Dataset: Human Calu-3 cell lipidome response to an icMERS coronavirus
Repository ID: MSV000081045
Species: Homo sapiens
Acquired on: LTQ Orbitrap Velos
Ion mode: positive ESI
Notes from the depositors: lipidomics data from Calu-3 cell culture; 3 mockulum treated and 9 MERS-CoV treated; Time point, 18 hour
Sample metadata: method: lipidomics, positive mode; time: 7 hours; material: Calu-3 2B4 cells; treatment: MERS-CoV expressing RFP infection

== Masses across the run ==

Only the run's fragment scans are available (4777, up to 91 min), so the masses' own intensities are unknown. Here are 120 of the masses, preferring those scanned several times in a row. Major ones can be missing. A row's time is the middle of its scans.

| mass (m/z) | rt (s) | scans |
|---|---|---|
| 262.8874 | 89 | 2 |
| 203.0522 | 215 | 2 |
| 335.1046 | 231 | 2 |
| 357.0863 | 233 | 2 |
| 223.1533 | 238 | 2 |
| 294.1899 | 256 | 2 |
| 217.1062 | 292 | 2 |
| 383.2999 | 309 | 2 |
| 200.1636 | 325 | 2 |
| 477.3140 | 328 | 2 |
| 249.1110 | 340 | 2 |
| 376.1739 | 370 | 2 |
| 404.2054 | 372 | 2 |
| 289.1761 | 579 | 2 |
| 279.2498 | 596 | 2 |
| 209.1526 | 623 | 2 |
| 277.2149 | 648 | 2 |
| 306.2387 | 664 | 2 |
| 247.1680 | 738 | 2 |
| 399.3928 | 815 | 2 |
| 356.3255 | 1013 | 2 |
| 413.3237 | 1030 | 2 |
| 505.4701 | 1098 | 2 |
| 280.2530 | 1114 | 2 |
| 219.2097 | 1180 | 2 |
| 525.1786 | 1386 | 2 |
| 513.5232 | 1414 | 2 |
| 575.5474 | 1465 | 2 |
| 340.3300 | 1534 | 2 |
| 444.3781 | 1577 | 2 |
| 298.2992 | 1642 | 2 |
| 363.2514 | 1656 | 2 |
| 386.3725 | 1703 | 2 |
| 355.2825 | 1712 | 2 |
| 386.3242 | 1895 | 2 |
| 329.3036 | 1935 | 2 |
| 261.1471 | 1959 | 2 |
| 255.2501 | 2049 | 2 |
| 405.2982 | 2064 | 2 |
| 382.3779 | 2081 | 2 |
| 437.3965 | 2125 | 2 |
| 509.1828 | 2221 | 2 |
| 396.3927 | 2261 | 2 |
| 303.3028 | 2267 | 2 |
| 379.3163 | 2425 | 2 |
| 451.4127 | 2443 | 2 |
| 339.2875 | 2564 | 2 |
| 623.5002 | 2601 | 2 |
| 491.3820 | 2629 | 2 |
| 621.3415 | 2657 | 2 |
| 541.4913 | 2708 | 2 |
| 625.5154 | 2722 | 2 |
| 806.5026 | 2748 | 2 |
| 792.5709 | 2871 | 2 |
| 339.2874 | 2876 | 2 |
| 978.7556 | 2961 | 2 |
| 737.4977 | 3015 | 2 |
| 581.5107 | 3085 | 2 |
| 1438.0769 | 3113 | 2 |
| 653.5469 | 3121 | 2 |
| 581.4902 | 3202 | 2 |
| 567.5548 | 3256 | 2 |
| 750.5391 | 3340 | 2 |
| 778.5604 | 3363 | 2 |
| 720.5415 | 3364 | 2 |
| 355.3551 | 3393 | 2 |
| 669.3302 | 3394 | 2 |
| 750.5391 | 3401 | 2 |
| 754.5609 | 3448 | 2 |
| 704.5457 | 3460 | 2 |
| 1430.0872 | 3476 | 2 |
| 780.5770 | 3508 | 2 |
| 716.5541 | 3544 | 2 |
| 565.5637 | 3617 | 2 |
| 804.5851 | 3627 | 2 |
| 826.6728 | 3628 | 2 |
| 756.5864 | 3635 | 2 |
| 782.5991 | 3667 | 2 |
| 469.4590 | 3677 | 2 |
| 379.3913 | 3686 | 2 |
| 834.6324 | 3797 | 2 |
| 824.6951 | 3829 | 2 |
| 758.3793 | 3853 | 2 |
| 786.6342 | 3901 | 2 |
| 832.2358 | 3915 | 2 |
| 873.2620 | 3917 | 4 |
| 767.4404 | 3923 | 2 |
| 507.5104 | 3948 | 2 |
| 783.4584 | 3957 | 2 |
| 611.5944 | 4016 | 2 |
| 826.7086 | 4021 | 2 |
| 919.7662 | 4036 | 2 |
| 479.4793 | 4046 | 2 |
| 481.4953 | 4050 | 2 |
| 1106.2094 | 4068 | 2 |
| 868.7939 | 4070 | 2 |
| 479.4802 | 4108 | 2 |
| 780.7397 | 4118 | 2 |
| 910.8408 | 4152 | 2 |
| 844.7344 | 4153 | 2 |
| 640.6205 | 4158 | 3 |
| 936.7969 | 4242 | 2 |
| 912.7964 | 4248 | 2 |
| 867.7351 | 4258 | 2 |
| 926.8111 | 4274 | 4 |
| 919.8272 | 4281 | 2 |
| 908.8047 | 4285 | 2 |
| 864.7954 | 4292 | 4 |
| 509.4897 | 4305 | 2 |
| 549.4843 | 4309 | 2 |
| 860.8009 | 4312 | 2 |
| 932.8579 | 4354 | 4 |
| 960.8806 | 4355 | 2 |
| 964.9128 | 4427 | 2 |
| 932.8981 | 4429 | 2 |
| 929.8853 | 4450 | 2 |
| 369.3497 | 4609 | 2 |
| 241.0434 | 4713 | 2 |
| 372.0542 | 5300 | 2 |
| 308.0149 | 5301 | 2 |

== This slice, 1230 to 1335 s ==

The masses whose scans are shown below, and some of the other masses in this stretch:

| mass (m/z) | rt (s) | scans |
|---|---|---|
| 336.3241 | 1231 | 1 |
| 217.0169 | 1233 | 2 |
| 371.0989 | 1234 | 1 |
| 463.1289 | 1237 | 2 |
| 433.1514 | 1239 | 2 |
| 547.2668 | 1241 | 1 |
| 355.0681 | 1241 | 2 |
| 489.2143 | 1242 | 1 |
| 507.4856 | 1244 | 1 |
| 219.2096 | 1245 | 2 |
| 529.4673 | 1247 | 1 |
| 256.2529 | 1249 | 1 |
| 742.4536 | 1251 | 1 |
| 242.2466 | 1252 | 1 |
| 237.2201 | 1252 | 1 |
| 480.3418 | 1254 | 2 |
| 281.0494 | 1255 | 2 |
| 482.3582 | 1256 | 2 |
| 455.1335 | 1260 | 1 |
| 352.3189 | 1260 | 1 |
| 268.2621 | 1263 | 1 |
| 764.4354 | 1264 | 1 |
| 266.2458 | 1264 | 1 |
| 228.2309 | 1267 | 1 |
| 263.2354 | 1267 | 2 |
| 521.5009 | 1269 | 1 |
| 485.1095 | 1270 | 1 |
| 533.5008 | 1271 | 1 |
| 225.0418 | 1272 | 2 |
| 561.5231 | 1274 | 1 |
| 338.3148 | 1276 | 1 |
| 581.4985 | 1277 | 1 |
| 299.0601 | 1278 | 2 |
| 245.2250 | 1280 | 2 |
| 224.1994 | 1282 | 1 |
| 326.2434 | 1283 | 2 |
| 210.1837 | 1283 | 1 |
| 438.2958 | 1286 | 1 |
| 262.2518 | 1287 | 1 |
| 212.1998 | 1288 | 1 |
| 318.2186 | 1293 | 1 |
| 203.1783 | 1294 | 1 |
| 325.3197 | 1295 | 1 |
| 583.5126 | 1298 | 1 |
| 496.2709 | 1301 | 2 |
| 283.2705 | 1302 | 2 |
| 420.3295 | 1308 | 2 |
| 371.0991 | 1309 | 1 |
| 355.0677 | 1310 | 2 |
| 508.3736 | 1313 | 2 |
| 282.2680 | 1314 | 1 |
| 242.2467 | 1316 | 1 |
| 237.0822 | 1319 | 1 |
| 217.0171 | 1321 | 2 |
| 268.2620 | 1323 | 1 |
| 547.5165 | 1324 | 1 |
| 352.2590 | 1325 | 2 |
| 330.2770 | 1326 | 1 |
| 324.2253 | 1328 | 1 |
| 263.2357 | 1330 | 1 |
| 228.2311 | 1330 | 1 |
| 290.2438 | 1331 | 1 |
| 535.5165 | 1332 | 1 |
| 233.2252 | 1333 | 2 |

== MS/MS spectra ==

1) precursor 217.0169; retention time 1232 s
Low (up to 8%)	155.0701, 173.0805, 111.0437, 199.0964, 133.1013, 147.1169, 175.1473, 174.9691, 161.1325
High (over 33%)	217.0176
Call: Low-mass fragments fit 111.0437 C6H7O2+.

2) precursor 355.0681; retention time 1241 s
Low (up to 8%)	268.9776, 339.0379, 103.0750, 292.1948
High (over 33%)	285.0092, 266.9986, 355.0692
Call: Likely siloxane background ion. (p = 0.95)

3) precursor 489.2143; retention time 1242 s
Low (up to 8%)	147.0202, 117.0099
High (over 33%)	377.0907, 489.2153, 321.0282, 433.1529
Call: Tentative formulas, best first: C23H39O7P2+, score 0.36; C28H35NaO4P+, score 0.09. Losses from the precursor: C4H8 to 433.1529.

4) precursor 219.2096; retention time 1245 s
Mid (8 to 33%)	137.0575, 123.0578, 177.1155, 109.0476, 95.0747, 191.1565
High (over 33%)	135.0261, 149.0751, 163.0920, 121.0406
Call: Composition C16H27+; not identified further. This scan alone may not settle the call. Some main peaks are unassigned, so the spectrum may be mixed.

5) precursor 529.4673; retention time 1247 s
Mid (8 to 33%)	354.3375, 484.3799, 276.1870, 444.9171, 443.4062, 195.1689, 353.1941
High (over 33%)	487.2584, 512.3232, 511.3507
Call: Ion formula probably C32H62N2NaO2+. Another ion of the same compound would help confirm this. Some main peaks are unassigned, so the spectrum may be mixed.

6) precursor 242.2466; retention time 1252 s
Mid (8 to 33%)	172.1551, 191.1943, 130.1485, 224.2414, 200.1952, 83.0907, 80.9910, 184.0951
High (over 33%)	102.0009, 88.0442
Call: Ion formula probably C15H32NO+. Some main peaks are unassigned, so the spectrum may be mixed.

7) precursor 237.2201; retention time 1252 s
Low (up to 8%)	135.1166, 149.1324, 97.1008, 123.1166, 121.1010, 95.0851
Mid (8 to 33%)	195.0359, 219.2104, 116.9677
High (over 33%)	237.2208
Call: Composition C16H29O+; not identified further. (p = 0.99).
Fragment ions:
- 237.2208 = C16H29O+ (precursor)
- 219.2104 = C16H27+
- 149.1324 = C11H17+
- 135.1166 = C10H15+
- 123.1166 = C9H15+
- 121.1010 = C9H13+
- 97.1008 = C7H13+
- 95.0851 = C7H11+

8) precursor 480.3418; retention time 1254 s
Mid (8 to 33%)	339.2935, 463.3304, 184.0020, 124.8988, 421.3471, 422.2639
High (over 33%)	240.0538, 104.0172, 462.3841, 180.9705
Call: Ion formula probably C24H51NO6P+. This scan alone may not settle the call.

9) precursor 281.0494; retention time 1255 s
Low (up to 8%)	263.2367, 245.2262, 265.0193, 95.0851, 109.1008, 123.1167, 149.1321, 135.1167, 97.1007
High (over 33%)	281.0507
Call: Low-mass fragments fit 95.0851 C7H11+.

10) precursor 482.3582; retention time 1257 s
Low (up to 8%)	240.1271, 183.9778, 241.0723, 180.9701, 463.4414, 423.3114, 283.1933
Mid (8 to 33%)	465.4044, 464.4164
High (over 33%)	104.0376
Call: Composition C24H53NO6P+; not identified further. (p = 0.97) Likely class: Glycerophospholipids. This scan alone may not settle the call.

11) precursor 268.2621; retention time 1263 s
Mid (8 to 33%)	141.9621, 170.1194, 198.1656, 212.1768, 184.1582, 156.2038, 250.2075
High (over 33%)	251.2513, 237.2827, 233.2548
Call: Ion formula probably C17H34NO+. This scan alone may not settle the call. Some main peaks are unassigned, so the spectrum may be mixed.

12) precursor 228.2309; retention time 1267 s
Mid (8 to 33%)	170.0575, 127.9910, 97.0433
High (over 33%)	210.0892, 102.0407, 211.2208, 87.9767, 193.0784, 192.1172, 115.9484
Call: Ion formula probably C14H30NO+. Some main peaks are unassigned, so the spectrum may be mixed.

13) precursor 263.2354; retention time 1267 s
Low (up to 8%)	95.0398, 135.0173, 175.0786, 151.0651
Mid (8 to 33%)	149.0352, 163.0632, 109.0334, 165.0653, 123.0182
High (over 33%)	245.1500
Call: Composition C18H31O+; not identified further. This scan alone may not settle the call. Some main peaks are unassigned, so the spectrum may be mixed.

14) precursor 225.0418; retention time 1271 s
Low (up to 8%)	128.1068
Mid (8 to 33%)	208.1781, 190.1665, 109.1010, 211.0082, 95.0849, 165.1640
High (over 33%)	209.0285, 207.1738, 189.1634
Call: Unassigned.

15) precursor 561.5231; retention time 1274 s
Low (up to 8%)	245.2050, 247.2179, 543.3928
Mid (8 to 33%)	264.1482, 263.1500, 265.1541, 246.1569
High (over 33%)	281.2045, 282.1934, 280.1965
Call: Ion formula probably C36H67N2O2+. What was isolated is the M+2 isotope of that ion.

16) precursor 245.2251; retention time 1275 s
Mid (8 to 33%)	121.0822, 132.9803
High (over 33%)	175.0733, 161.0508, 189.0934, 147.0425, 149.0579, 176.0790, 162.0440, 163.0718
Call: Ion formula probably C18H29+. Another ion of the same compound would help confirm this. Some main peaks are unassigned, so the spectrum may be mixed.

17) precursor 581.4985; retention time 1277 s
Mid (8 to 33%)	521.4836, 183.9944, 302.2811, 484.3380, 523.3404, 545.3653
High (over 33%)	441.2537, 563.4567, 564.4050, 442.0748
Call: Ion formula probably C36H66N2NaO2+. Another ion of the same compound would help confirm this.

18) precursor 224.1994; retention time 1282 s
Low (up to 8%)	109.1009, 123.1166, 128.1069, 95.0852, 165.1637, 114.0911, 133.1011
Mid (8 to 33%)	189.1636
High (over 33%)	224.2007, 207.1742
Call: A weak lead: FA 14:2 amide, C14H25NO, [M+H]+. (p = 0.75).
Fragment ions:
- 224.2007 = C14H26NO+ (precursor)
- 207.1742 = C14H23O+
- 189.1636 = C14H21+
- 165.1637 = C12H21+
- 128.1069 = C7H14NO+
- 123.1166 = C9H15+
- 114.0911 = C6H12NO+
- 109.1009 = C8H13+
- 95.0852 = C7H11+

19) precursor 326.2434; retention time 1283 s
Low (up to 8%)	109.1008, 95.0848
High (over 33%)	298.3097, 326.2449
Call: Ion formula probably C20H33NNaO+. Another ion of the same compound would help confirm this.

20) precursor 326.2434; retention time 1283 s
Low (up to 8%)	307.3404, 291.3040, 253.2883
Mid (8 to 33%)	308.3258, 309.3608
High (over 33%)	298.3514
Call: Ion formula probably C20H33NNaO+. Another ion of the same compound would help confirm this. Some main peaks are unassigned, so the spectrum may be mixed.

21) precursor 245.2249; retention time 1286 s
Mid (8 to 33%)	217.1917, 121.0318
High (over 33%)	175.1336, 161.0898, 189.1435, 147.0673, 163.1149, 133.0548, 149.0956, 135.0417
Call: Ion formula probably C18H29+. Another ion of the same compound would help confirm this. Some main peaks are unassigned, so the spectrum may be mixed.

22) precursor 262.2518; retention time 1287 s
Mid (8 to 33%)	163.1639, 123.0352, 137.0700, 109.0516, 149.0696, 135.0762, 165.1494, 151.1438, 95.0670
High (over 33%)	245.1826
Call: Composition C18H32N+; not identified further. Another ion of the same compound would help confirm this. Some main peaks are unassigned, so the spectrum may be mixed.

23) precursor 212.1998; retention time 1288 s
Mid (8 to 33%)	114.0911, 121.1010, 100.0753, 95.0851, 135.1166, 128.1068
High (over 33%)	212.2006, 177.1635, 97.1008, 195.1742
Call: Composition C13H26NO+; not identified further. (p = 0.99).
Fragment ions:
- 212.2006 = C13H26NO+ (precursor)
- 195.1742 = C13H23O+
- 177.1635 = C13H21+
- 135.1166 = C10H15+
- 128.1068 = C7H14NO+
- 114.0911 = C6H12NO+
- 100.0753 = C5H10NO+
- 97.1008 = C7H13+
- 95.0851 = C7H11+

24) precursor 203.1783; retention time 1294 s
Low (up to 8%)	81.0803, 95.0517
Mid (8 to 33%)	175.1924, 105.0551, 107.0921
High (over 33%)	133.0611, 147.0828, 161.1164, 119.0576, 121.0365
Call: Composition C15H23+; not identified further. This scan alone may not settle the call. Some main peaks are unassigned, so the spectrum may be mixed.

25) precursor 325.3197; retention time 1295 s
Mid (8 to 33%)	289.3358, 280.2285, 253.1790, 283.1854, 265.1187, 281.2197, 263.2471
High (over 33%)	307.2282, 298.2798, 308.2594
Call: Ion formula probably C20H41N2O+. This scan alone may not settle the call. Some main peaks are unassigned, so the spectrum may be mixed.

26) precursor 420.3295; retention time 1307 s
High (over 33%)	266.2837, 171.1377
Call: Ion formula probably C22H46NO6+. (p = 0.65).
Fragment ions:
- 266.2837 = C18H36N+
- 171.1377 = C10H19O2+

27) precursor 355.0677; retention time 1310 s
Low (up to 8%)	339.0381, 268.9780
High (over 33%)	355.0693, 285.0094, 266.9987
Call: Likely siloxane background ion. (p = 0.95)

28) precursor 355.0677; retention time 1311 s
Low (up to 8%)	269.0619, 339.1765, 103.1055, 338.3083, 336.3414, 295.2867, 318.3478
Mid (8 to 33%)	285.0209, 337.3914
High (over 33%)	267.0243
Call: Likely siloxane background ion. This scan alone may not settle the call. (p = 0.93)

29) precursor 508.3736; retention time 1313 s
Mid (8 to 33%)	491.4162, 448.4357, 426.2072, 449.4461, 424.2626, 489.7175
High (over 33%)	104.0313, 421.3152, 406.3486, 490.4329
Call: Ion formula probably C26H55NO6P+. This scan alone may not settle the call. Some main peaks are unassigned, so the spectrum may be mixed.

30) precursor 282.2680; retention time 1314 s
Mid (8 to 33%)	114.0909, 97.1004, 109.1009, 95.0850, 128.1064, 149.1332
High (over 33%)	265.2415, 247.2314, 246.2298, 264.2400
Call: Losses from the precursor: NH3 to 265.2415, H2O + NH3 to 247.2314.

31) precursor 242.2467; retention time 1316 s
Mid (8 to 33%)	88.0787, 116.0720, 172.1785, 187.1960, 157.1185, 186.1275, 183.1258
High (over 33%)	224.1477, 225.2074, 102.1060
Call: Ion formula probably C15H32NO+. Some main peaks are unassigned, so the spectrum may be mixed.

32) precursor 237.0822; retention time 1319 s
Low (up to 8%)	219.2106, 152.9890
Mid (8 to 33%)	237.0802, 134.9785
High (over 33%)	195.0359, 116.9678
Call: Likely inorganic or metal-containing ion. (p = 0.93)

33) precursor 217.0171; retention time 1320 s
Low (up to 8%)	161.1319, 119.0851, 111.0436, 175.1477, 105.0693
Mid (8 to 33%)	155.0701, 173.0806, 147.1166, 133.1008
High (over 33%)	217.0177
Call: Low-mass fragments fit 111.0436 C6H7O2+.

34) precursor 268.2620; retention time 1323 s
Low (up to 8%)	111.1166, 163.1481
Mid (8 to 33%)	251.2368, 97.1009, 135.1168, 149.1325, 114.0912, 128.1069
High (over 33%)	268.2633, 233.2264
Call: A weak lead: FA 17:1 amide, C17H33NO, [M+H]+. (p = 0.59).
Fragment ions:
- 268.2633 = C17H34NO+ (precursor)
- 251.2368 = C17H31O+
- 233.2264 = C17H29+
- 135.1168 = C10H15+
- 128.1069 = C7H14NO+
- 114.0912 = C6H12NO+
- 111.1166 = C8H15+
- 97.1009 = C7H13+

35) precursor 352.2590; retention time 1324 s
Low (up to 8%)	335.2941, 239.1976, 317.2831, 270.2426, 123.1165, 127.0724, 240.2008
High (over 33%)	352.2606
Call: Composition C22H35NNaO+; not identified further. Another ion of the same compound would help confirm this.

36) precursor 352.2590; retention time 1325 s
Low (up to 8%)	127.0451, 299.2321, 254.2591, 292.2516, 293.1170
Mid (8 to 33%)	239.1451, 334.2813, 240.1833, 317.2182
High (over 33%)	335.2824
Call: Composition C22H35NNaO+; not identified further. Another ion of the same compound would help confirm this. Some main peaks are unassigned, so the spectrum may be mixed.

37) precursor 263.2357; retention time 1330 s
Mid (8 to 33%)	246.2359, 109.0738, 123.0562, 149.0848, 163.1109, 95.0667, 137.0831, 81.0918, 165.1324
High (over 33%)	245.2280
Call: Ion formula probably C18H31O+. This scan alone may not settle the call.

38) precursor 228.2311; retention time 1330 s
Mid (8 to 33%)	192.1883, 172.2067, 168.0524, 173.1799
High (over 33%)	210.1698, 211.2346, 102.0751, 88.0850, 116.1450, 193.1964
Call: Ion formula probably C14H30NO+. Some main peaks are unassigned, so the spectrum may be mixed.

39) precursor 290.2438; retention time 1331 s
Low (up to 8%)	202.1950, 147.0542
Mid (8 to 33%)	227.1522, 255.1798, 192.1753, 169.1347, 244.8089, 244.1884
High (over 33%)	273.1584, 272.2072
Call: Ion formula probably C17H33NNaO+. Another ion of the same compound would help confirm this. Some main peaks are unassigned, so the spectrum may be mixed.

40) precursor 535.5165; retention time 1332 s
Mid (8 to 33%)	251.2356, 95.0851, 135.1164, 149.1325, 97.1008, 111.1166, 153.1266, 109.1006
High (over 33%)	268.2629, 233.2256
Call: Ion formula probably C34H67N2O2+. (p = 0.81).
Fragment ions:
- 268.2629 = C17H34NO+
- 233.2256 = C17H29+
- 153.1266 = C10H17O+
- 149.1325 = C11H17+
- 135.1164 = C10H15+
- 111.1166 = C8H15+
- 109.1006 = C8H13+
- 97.1008 = C7H13+
- 95.0851 = C7H11+

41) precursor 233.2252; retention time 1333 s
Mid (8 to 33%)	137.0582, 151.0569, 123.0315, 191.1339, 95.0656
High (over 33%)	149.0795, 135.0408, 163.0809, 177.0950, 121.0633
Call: Composition C17H29+; not identified further. This scan alone may not settle the call. Some main peaks are unassigned, so the spectrum may be mixed.

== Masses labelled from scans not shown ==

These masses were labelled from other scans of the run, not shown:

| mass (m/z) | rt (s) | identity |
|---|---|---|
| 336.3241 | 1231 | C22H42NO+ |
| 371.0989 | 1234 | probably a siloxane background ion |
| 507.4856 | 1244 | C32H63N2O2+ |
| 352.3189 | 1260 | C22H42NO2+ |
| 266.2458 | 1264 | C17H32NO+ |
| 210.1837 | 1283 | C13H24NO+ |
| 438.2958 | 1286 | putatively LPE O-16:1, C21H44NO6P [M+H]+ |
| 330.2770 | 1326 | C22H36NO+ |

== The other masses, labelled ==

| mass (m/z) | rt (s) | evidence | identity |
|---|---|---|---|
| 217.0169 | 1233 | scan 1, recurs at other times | not assigned (perhaps background, or a peak's tail) |
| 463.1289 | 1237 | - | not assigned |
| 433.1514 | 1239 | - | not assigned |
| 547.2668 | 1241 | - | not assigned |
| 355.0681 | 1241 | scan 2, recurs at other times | probably a siloxane background ion (perhaps background, or a peak's tail) |
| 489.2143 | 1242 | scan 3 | not assigned |
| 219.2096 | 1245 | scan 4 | probably C16H27+ (the spectrum may be mixed) |
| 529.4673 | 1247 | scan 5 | tentatively C32H62N2NaO2+ (the spectrum may be mixed) |
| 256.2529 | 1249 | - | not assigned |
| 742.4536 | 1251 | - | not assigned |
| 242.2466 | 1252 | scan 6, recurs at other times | tentatively C15H32NO+ (the spectrum may be mixed) (perhaps background, or a peak's tail) |
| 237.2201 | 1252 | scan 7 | C16H29O+ |
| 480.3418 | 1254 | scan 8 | tentatively C24H51NO6P+ |
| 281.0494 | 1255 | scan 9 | not assigned |
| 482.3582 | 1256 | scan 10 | probably C24H53NO6P+ |
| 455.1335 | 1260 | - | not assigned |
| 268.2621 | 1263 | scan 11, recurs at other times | tentatively C17H34NO+ (the spectrum may be mixed) (perhaps background, or a peak's tail) |
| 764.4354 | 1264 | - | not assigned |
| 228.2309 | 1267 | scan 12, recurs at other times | tentatively C14H30NO+ (the spectrum may be mixed) (perhaps background, or a peak's tail) |
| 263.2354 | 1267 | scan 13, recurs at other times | probably C18H31O+ (the spectrum may be mixed) (perhaps background, or a peak's tail) |
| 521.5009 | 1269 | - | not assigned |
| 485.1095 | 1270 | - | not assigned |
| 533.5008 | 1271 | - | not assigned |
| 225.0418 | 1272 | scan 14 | not assigned |
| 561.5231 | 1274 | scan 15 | perhaps an isotope peak of C36H67N2O2+ |
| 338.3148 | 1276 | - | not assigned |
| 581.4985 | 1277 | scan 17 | tentatively C36H66N2NaO2+ |
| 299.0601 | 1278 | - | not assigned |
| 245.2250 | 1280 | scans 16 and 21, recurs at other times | tentatively C18H29+ (the spectrum may be mixed) (perhaps background, or a peak's tail) |
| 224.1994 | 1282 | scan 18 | tentatively FA 14:2 amide, C14H25NO [M+H]+ |
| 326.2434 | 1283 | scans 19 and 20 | tentatively C20H33NNaO+ |
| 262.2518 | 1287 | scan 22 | probably C18H32N+ (the spectrum may be mixed) |
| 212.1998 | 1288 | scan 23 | C13H26NO+ |
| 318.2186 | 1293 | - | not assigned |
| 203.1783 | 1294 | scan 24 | probably C15H23+ (the spectrum may be mixed) |
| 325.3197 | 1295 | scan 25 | tentatively C20H41N2O+ (the spectrum may be mixed) |
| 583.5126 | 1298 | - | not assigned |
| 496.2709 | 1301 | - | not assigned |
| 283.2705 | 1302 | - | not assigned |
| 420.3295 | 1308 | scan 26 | tentatively C22H46NO6+ |
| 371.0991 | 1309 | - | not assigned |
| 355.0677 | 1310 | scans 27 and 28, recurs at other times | probably a siloxane background ion (perhaps background, or a peak's tail) |
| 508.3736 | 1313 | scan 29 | tentatively C26H55NO6P+ (the spectrum may be mixed) |
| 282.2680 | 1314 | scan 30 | not assigned |
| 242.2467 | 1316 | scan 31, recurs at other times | tentatively C15H32NO+ (the spectrum may be mixed) (perhaps background, or a peak's tail) |
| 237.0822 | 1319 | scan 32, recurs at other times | probably an inorganic or metal-containing ion (perhaps background, or a peak's tail) |
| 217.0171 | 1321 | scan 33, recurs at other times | not assigned (perhaps background, or a peak's tail) |
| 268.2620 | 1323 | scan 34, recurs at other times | tentatively FA 17:1 amide, C17H33NO [M+H]+, usually a lab contaminant (perhaps background, or a peak's tail) |
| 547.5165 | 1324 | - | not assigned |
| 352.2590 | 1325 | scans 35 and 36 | probably C22H35NNaO+ |
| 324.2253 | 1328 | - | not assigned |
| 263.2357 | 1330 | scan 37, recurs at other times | tentatively C18H31O+ (perhaps background, or a peak's tail) |
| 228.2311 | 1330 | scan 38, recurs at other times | tentatively C14H30NO+ (the spectrum may be mixed) (perhaps background, or a peak's tail) |
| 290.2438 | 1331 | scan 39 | tentatively C17H33NNaO+ (the spectrum may be mixed) |
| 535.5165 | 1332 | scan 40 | tentatively C34H67N2O2+ |
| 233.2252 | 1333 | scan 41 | probably C17H29+ (the spectrum may be mixed) |